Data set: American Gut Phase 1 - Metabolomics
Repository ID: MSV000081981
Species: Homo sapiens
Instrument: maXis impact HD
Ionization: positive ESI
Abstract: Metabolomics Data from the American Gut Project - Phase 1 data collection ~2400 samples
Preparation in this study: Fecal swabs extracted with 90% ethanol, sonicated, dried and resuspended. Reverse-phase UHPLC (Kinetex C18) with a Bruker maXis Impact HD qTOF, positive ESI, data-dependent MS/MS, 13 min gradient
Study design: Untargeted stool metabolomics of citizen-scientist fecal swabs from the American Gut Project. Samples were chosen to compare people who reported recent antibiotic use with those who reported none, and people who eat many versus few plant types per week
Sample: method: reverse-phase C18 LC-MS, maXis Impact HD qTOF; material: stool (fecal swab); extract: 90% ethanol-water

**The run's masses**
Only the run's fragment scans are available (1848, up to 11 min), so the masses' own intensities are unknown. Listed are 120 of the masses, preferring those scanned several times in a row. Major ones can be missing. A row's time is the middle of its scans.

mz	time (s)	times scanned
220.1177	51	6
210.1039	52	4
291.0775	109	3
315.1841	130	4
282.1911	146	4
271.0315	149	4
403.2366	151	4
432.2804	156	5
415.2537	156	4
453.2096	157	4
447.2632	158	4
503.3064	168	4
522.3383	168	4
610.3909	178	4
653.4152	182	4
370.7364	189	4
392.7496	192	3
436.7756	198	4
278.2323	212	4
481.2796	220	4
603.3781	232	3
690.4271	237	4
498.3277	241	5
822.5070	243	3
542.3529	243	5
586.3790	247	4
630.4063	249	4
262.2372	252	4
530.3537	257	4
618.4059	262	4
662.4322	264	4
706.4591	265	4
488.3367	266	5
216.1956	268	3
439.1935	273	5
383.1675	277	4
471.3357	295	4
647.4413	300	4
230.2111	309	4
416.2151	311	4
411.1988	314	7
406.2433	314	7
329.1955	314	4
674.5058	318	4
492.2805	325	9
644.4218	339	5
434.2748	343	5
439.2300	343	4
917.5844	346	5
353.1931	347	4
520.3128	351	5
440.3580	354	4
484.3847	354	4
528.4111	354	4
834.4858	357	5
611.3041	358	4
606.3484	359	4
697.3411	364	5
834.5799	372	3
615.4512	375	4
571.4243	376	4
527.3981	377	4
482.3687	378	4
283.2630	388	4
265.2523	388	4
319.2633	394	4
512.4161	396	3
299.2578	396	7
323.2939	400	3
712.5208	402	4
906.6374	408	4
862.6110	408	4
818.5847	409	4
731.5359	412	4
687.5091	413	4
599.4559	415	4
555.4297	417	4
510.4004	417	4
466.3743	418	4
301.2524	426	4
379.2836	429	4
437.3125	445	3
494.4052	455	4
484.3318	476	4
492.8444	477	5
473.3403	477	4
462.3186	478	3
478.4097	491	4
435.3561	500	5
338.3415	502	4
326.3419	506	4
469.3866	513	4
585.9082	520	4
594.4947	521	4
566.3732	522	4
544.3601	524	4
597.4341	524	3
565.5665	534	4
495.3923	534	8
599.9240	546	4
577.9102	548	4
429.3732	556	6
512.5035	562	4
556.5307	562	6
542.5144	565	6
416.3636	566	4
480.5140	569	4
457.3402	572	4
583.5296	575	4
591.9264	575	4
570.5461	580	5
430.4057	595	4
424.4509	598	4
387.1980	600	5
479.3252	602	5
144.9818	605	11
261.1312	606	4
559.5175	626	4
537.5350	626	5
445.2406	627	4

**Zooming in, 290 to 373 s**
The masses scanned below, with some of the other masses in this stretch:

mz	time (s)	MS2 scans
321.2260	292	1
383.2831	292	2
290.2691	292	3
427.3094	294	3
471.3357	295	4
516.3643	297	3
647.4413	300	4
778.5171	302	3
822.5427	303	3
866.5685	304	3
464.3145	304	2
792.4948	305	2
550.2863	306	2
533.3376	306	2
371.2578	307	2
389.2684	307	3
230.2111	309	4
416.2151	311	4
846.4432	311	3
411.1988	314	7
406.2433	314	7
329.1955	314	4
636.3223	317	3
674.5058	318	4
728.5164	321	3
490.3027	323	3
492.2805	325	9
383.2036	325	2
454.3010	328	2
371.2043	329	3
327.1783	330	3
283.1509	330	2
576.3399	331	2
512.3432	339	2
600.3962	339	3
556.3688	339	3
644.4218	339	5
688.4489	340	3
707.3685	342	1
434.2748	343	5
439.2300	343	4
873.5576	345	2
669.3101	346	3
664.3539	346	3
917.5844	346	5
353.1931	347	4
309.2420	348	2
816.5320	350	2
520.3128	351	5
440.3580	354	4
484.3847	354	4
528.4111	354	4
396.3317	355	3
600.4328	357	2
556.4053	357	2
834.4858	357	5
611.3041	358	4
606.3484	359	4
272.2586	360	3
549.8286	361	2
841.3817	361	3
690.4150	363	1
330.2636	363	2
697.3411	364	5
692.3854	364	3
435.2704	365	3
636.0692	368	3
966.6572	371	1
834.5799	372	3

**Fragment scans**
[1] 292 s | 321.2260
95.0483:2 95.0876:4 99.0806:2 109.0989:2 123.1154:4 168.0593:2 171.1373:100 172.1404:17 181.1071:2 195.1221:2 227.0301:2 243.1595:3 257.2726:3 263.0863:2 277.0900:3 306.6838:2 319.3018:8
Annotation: Likely formula C16H32O6 ([M+H]+, ion C16H33O6+). (p = 0.96). Class: Fatty Acyls.
Candidates for C16H32O6 [M+H]+, with the chance of each:
  2-[2-[2-(2-hydroxyethoxy)ethoxy]ethoxy]ethyl octanoate, CCCCCCCC(=O)OCCOCCOCCOCCO, p=0.39
  something else, p=0.61
Assigned peaks:
  171.1373 C10H19O2+

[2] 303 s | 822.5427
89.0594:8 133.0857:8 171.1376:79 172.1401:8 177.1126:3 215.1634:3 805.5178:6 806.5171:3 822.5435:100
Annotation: [M+NH4]+ of C38H76O17, probably CCCCCCCC(=O)OCCOCCOCCOCCOCCOCCOCCOCCOCCOCCOCCOCCOCCOCCOCCO. (p = 0.73). Class: Fatty Acyls.
Candidates for C38H76O17 [M+NH4]+, with the chance of each:
  CCCCCCCC(=O)OCCOCCOCCOCCOCCOCCOCCOCCOCCOCCOCCOCCOCCOCCOCCO, p=0.73
  CCCCC(CC)C(=O)OCCOCCOCCOCCOCCOCCOCCOCCOCCOCCOCCOCCOCCOCCOCCO, p=0.04
  something else, p=0.23
Assigned peaks:
  89.0594 C4H9O2+ (*CCOCCO)
  133.0857 C6H13O3+ (*CCOCCOCCO)
  171.1376 C10H19O2+ (*CCOC(=O)CCCCCCC)
  805.5178 C38H77O17+ (loss of NH3)
  822.5435 precursor

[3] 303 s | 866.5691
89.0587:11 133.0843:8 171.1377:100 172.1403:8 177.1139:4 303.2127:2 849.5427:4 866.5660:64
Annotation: [M+NH4]+ of C40H80O18, probably CCCCCCCC(=O)OCCOCCOCCOCCOCCOCCOCCOCCOCCOCCOCCOCCOCCOCCOCCOCCO. (p = 0.72). Class: Fatty Acyls.
Candidates for C40H80O18 [M+NH4]+, with the chance of each:
  CCCCCCCC(=O)OCCOCCOCCOCCOCCOCCOCCOCCOCCOCCOCCOCCOCCOCCOCCOCCO, p=0.72
  something else, p=0.28
Assigned peaks:
  89.0587 C4H9O2+ (*CCOCCO)
  171.1377 C10H19O2+ (*CCOC(=O)CCCCCCC)
  849.5427 C40H81O18+ (loss of NH3)
  866.5660 precursor

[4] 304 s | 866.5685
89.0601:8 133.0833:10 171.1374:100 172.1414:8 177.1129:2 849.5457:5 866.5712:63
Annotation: Ion formula probably C40H84NO18+. This ion alone may not settle the call. (p = 0.79).
Assigned peaks:
  89.0601 C4H9O2+
  171.1374 C10H19O2+
  866.5712 precursor

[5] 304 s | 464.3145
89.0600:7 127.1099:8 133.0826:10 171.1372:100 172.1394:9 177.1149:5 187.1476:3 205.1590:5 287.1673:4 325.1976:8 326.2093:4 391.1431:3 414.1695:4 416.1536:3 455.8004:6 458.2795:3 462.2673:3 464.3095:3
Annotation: Ion formula probably C23H47NO6P+. The call may need more than this one scan. (p = 0.52).
Assigned peaks:
  171.1372 C10H19O2+
  205.1590 C14H21O+
  464.3095 precursor

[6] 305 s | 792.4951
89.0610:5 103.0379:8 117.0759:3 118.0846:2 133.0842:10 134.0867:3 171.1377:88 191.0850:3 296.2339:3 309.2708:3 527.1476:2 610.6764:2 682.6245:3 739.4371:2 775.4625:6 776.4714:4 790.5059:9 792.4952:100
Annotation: Likely formula C36H70O17 ([M+NH4]+, ion C36H74NO17+). (p = 0.88). Class: Carboxylic acids and derivatives. A better scan would help confirm this.
Assigned peaks:
  103.0379 C4H7O3+
  171.1377 C10H19O2+
  775.4625 C36H71O17+ (loss of NH3)
  792.4952 precursor

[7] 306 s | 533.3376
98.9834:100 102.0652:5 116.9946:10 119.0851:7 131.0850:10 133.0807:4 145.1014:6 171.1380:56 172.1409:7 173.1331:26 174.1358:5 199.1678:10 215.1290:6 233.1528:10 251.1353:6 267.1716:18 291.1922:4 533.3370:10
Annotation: Ion formula probably C24H55O8P2+. A better scan would help confirm this. (p = 0.80).
Assigned peaks:
  98.9834 H4O4P+
  119.0851 C9H11+
  131.0850 C10H11+
  145.1014 C11H13+
  171.1380 C10H19O2+
  173.1331 C13H17+
  199.1678 C12H23O2+
  233.1528 C15H21O2+
  267.1716 C12H28O4P+
  533.3370 precursor

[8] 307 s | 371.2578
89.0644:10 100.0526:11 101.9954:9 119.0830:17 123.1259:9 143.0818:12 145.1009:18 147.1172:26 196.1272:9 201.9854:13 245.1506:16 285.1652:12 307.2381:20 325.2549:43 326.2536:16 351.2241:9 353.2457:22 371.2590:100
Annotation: Ion formula C24H35O3+; adduct and structure open.

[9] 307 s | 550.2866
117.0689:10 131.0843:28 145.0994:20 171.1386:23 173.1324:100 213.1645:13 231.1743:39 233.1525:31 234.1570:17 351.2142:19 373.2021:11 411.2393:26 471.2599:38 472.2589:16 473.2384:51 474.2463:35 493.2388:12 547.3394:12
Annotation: Ion formula probably C25H44NO12+. A better scan would help confirm this. (p = 0.88).
Assigned peaks:
  117.0689 C9H9+
  131.0843 C10H11+
  171.1386 C10H19O2+
  173.1324 C13H17+
  213.1645 C16H21+
  231.1743 C16H23O+
  233.1525 C15H21O2+
  351.2142 C20H31O5+
  373.2021 C22H29O5+
  411.2393 C22H35O7+
  471.2599 C24H39O9+ (loss of CH5NO3)
  473.2384 C23H37O10+ (loss of C2H7NO2)
  474.2463 C23H38O10+•

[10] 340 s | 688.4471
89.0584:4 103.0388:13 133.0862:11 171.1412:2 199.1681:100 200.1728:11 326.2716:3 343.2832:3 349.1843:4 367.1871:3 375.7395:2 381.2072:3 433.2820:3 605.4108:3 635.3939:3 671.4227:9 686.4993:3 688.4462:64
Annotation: Likely formula C32H62O14 ([M+NH4]+, ion C32H66NO14+). (p = 0.91). Class: Carboxylic acids and derivatives.
Candidates for C32H62O14 [M+NH4]+, with the chance of each:
  CCCCCCCCCC(=O)OCCOCCOCCOCCOCCOCCOCCOCCOCCOCCOCC(=O)O, p=0.50
  CCCCCCCCCC(=O)OCCOC(=O)COCCOCCOCCOCCOCCOCCOCCOCCOCCO (in silico), p=0.05
  something else, p=0.45
Assigned peaks:
  103.0388 C4H7O3+
  133.0862 C6H13O3+
  199.1681 C12H23O2+
  671.4227 C32H63O14+ (loss of NH3)
  688.4462 precursor

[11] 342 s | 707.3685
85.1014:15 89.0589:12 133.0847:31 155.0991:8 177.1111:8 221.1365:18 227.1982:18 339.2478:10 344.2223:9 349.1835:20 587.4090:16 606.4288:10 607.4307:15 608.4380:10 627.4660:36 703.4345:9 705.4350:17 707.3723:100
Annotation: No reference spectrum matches. No confident formula. Low-mass fragments fit 89.0589 C4H9O2+, 85.1014 C6H13+.

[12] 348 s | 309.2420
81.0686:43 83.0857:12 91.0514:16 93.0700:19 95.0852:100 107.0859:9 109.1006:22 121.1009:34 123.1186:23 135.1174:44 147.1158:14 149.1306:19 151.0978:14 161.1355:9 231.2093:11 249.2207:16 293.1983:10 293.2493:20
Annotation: Ion formula C19H33O3+; adduct and structure open. (p = 1.00).
Assigned peaks:
  83.0857 C6H11+
  93.0700 C7H9+
  95.0852 C7H11+
  107.0859 C8H11+
  109.1006 C8H13+
  121.1009 C9H13+
  135.1174 C10H15+
  147.1158 C11H15+
  231.2093 C17H27+ (loss of C2H6O3)
  249.2207 C17H29O+ (loss of C2H4O2)

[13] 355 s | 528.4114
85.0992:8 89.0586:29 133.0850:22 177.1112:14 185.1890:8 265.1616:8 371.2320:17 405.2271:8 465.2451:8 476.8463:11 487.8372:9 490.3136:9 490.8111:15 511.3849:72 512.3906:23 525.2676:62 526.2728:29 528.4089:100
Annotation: Likely formula C26H54O9 ([M+NH4]+, ion C26H58NO9+).

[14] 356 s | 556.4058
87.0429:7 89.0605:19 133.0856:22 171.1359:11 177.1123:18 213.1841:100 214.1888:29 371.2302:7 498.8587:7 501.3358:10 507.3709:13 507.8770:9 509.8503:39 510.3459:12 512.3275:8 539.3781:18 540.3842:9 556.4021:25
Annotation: Likely formula C27H54O10 ([M+NH4]+, ion C27H58NO10+). A better scan would help confirm this. (p = 0.91).
Candidates for C27H54O10 [M+NH4]+, with the chance of each:
  CCCCCCCCCCC(=O)OCCOCCOCCOCCOCCOCCOCCOCCO (in silico), p=0.17
  something else, p=0.83
Assigned peaks:
  87.0429 C4H7O2+
  89.0605 C4H9O2+
  133.0856 C6H13O3+
  213.1841 C13H25O2+
  539.3781 C27H55O10+ (loss of NH3)
  556.4021 precursor

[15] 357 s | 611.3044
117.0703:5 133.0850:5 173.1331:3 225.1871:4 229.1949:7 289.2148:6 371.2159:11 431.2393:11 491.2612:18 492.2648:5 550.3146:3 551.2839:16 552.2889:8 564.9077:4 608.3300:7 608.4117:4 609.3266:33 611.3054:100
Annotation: Ion formula probably C29H48NaO12+. A better scan would help confirm this. (p = 0.86).
Assigned peaks:
  117.0703 C9H9+
  133.0850 C6H13O3+
  173.1331 C13H17+
  229.1949 C17H25+
  431.2393 C23H36NaO6+
  611.3054 precursor

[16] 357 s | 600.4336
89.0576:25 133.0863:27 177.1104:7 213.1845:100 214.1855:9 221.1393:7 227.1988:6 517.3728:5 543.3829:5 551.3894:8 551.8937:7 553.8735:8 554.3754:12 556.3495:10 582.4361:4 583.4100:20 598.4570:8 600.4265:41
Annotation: Likely formula C29H58O11 ([M+NH4]+, ion C29H62NO11+). A better scan would help confirm this. (p = 0.87).
Candidates for C29H58O11 [M+NH4]+, with the chance of each:
  CCCCCCCCCCC(=O)OCCOCCOCCOCCOCCOCCOCCOCCOCCO (in silico), p=0.15
  something else, p=0.85
Assigned peaks:
  133.0863 C6H13O3+
  213.1845 C13H25O2+
  227.1988 C14H27O2+
  517.3728 C28H53O8+
  600.4265 precursor

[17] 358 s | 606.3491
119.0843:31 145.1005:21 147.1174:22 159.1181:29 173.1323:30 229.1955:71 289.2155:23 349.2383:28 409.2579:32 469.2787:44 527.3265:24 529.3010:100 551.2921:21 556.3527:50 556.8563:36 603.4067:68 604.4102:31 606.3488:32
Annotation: Ion formula probably C29H52NO12+. A better scan would help confirm this. (p = 0.77).
Assigned peaks:
  119.0843 C9H11+
  145.1005 C11H13+
  147.1174 C11H15+
  173.1323 C13H17+
  229.1955 C17H25+
  289.2155 C19H29O2+
  349.2383 C21H33O4+
  409.2579 C23H37O6+
  469.2787 C25H41O8+
  529.3010 C27H45O10+ (loss of C2H7NO2)
  551.2921 C25H45NO12+•
  606.3488 precursor

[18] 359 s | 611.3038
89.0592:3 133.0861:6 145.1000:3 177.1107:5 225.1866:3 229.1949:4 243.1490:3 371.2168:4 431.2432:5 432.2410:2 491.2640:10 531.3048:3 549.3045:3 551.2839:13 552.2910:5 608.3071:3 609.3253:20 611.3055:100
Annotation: Ion formula probably C29H48NaO12+. A better scan would help confirm this. (p = 0.80).
Assigned peaks:
  89.0592 C4H9O2+
  133.0861 C6H13O3+
  145.1000 C11H13+
  229.1949 C17H25+
  371.2168 C21H32NaO4+
  491.2640 C27H39O8+
  549.3045 C28H46NaO9+ (loss of CH2O3)
  611.3055 precursor

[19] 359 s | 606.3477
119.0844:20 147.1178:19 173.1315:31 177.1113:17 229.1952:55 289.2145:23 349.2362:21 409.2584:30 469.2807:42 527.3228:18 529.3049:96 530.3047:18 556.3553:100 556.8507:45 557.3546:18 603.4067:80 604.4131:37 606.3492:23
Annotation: Ion formula probably C29H52NO12+. A better scan would help confirm this.

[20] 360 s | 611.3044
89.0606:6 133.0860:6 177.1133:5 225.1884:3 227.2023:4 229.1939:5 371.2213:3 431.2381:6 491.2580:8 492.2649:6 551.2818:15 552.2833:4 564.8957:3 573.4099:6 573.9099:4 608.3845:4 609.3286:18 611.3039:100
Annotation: Ion formula probably C29H48NaO12+.

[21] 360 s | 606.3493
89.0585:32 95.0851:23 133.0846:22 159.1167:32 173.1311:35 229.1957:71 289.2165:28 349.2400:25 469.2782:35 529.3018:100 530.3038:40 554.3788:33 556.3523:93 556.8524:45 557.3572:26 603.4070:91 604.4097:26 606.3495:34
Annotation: Ion formula probably C29H52NO12+. A better scan would help confirm this.

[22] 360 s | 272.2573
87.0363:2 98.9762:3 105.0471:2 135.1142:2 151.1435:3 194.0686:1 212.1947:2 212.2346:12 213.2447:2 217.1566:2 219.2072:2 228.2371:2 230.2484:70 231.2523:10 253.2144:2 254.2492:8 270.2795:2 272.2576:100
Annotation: Ion formula C16H34NO2+; adduct and structure open. A better scan would help confirm this. (p = 0.97).
Assigned peaks:
  230.2484 C14H32NO+ (loss of C2H2O)
  272.2576 precursor

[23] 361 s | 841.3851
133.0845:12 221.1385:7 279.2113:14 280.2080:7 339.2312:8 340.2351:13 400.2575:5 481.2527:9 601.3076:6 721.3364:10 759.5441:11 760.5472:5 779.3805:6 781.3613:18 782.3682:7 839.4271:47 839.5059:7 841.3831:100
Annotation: Ion formula probably C39H62NaO18+. This ion alone may not settle the call. (p = 0.70).
Assigned peaks:
  221.1385 C10H21O5+
  279.2113 C21H27+
  339.2312 C23H31O2+
  340.2351 C21H33NaO2+•
  481.2527 C27H38NaO6+
  601.3076 C26H49O15+
  721.3364 C35H54NaO14+
  779.3805 C38H60NaO15+ (loss of CH2O3)
  781.3613 C37H58NaO16+ (loss of C2H4O2)
  841.3831 precursor

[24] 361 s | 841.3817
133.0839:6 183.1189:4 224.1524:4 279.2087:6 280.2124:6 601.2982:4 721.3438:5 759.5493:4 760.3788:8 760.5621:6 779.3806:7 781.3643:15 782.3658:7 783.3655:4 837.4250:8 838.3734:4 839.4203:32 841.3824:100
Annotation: Ion formula probably C39H62NaO18+. This ion alone may not settle the call.

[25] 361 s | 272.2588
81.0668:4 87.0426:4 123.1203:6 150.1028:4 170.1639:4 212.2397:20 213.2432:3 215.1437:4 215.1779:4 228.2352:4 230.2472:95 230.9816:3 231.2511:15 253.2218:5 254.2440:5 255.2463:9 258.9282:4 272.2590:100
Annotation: Ion formula C16H34NO2+; adduct and structure open. A better scan would help confirm this. (p = 0.91).
Assigned peaks:
  230.2472 C14H32NO+ (loss of C2H2O)
  272.2590 precursor

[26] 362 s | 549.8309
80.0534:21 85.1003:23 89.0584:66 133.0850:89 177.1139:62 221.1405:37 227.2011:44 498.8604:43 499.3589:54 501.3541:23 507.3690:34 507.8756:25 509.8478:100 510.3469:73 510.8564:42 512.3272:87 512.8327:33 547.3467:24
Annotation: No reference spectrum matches. No confident formula. Low-mass fragments fit 85.1003 C6H13+.

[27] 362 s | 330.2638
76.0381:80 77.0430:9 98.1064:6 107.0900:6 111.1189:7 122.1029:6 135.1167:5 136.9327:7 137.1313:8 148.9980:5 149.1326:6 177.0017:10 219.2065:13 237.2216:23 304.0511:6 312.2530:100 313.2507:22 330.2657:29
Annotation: [M+H]+ of C18H35NO4; a weak lead is 3-hydroxyhexadecanoyl glycine, CCCCCCCCCCCCCC(O)CC(=O)NCC(=O)O or something close to it. A better scan would help confirm this. (p = 0.54).
Candidates for C18H35NO4 [M+H]+, with the chance of each:
  3-hydroxyhexadecanoyl glycine, CCCCCCCCCCCCCC(O)CC(=O)NCC(=O)O, p=0.19
  something else, p=0.81
Assigned peaks:
  135.1167 C10H15+
  137.1313 C10H17+
  149.1326 C11H17+
  237.2216 C16H29O+ (loss of C2H7NO3)
  312.2530 C18H34NO3+ (loss of H2O)
  330.2657 precursor

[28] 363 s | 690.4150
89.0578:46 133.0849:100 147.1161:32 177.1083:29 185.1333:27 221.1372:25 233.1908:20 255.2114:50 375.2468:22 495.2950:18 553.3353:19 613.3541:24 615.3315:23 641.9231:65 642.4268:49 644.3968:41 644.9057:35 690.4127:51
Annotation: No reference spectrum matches. No confident formula. Low-mass fragments fit 147.1161 C11H15+.

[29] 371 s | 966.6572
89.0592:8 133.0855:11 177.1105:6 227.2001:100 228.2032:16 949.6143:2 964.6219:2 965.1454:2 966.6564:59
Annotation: Likely formula C46H92O19 ([M+NH4]+, ion C46H96NO19+). (p = 0.94).
Candidates for C46H92O19 [M+NH4]+, with the chance of each:
  CCCCCCCCCCCC(=O)OCCOCCOCCOCCOCCOCCOCCOCCOCCOCCOCCOCCOCCOCCOCCOCCOCCO (in silico), p=0.19
  something else, p=0.81
Assigned peaks:
  89.0592 C4H9O2+
  133.0855 C6H13O3+
  227.2001 C14H27O2+
  966.6564 precursor

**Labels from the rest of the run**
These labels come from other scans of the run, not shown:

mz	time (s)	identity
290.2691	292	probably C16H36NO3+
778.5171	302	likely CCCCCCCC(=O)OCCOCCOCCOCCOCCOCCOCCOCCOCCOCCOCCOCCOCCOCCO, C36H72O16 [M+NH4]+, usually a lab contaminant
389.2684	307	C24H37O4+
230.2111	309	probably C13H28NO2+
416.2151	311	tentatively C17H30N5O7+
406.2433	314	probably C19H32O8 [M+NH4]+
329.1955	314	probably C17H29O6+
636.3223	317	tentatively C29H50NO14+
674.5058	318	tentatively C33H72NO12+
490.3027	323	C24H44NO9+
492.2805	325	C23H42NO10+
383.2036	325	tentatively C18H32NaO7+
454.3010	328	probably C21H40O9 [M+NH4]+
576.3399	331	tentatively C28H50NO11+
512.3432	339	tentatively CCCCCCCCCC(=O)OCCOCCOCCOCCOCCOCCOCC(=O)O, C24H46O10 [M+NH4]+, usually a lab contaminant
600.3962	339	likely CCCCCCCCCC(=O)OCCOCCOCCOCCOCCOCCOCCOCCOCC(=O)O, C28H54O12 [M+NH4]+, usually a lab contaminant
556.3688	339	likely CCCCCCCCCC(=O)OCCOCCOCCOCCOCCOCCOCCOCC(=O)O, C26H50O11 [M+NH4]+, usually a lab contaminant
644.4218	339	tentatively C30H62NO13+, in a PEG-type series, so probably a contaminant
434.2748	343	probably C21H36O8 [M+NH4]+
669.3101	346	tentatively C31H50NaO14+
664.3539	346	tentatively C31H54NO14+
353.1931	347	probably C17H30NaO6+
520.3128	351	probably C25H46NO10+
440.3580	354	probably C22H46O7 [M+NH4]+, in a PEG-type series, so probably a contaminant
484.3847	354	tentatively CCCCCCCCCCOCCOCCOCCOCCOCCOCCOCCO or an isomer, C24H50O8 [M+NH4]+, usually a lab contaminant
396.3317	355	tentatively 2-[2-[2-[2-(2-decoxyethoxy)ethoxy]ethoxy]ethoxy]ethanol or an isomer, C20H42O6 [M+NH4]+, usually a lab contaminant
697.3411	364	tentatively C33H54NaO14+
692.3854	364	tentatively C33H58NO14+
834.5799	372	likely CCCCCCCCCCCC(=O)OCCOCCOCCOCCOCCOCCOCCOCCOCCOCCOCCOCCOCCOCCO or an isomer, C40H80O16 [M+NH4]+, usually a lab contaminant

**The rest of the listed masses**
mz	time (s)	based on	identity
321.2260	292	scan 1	probably C16H32O6 [M+H]+
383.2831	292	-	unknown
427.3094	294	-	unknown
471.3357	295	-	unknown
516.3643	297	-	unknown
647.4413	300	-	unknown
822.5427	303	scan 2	likely CCCCCCCC(=O)OCCOCCOCCOCCOCCOCCOCCOCCOCCOCCOCCOCCOCCOCCOCCO, C38H76O17 [M+NH4]+, usually a lab contaminant
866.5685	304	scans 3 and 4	likely CCCCCCCC(=O)OCCOCCOCCOCCOCCOCCOCCOCCOCCOCCOCCOCCOCCOCCOCCOCCO, C40H80O18 [M+NH4]+, usually a lab contaminant
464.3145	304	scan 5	tentatively C23H47NO6P+
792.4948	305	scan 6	probably C36H70O17 [M+NH4]+, in a PEG-type series, so probably a contaminant
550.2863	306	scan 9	tentatively C25H44NO12+
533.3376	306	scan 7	tentatively C24H55O8P2+
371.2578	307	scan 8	probably C24H35O3+
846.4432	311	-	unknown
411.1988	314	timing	probably [M+Na]+ of the molecule that gives 406.2433 (C19H32O8)
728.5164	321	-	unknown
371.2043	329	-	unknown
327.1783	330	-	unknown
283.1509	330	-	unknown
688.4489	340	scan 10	probably C32H62O14 [M+NH4]+, in a PEG-type series, so probably a contaminant
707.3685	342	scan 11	unknown
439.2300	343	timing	probably [M+Na]+ of the molecule that gives 434.2748 (C21H36O8)
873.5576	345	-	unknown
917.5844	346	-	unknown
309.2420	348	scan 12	C19H33O3+
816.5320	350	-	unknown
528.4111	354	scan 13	probably C26H54O9 [M+NH4]+, in a PEG-type series, so probably a contaminant
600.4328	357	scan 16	probably C29H58O11 [M+NH4]+
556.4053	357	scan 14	probably C27H54O10 [M+NH4]+
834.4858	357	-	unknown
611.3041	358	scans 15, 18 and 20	tentatively C29H48NaO12+
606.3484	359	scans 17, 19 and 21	tentatively C29H52NO12+
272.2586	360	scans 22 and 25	probably C16H34NO2+
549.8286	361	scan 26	unknown
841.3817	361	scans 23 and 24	tentatively C39H62NaO18+
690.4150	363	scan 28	unknown
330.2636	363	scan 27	tentatively 3-hydroxyhexadecanoyl glycine or an isomer, C18H35NO4 [M+H]+
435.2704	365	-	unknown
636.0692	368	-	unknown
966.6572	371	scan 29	probably C46H92O19 [M+NH4]+

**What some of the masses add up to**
- At 314 s, 2 masses probably come from one molecule, C19H32O8: 406.2433 [M+NH4]+ and 411.1988 [M+Na]+.
- At 343 s, 2 masses probably come from one molecule, C21H36O8: 434.2748 [M+NH4]+ and 439.2300 [M+Na]+.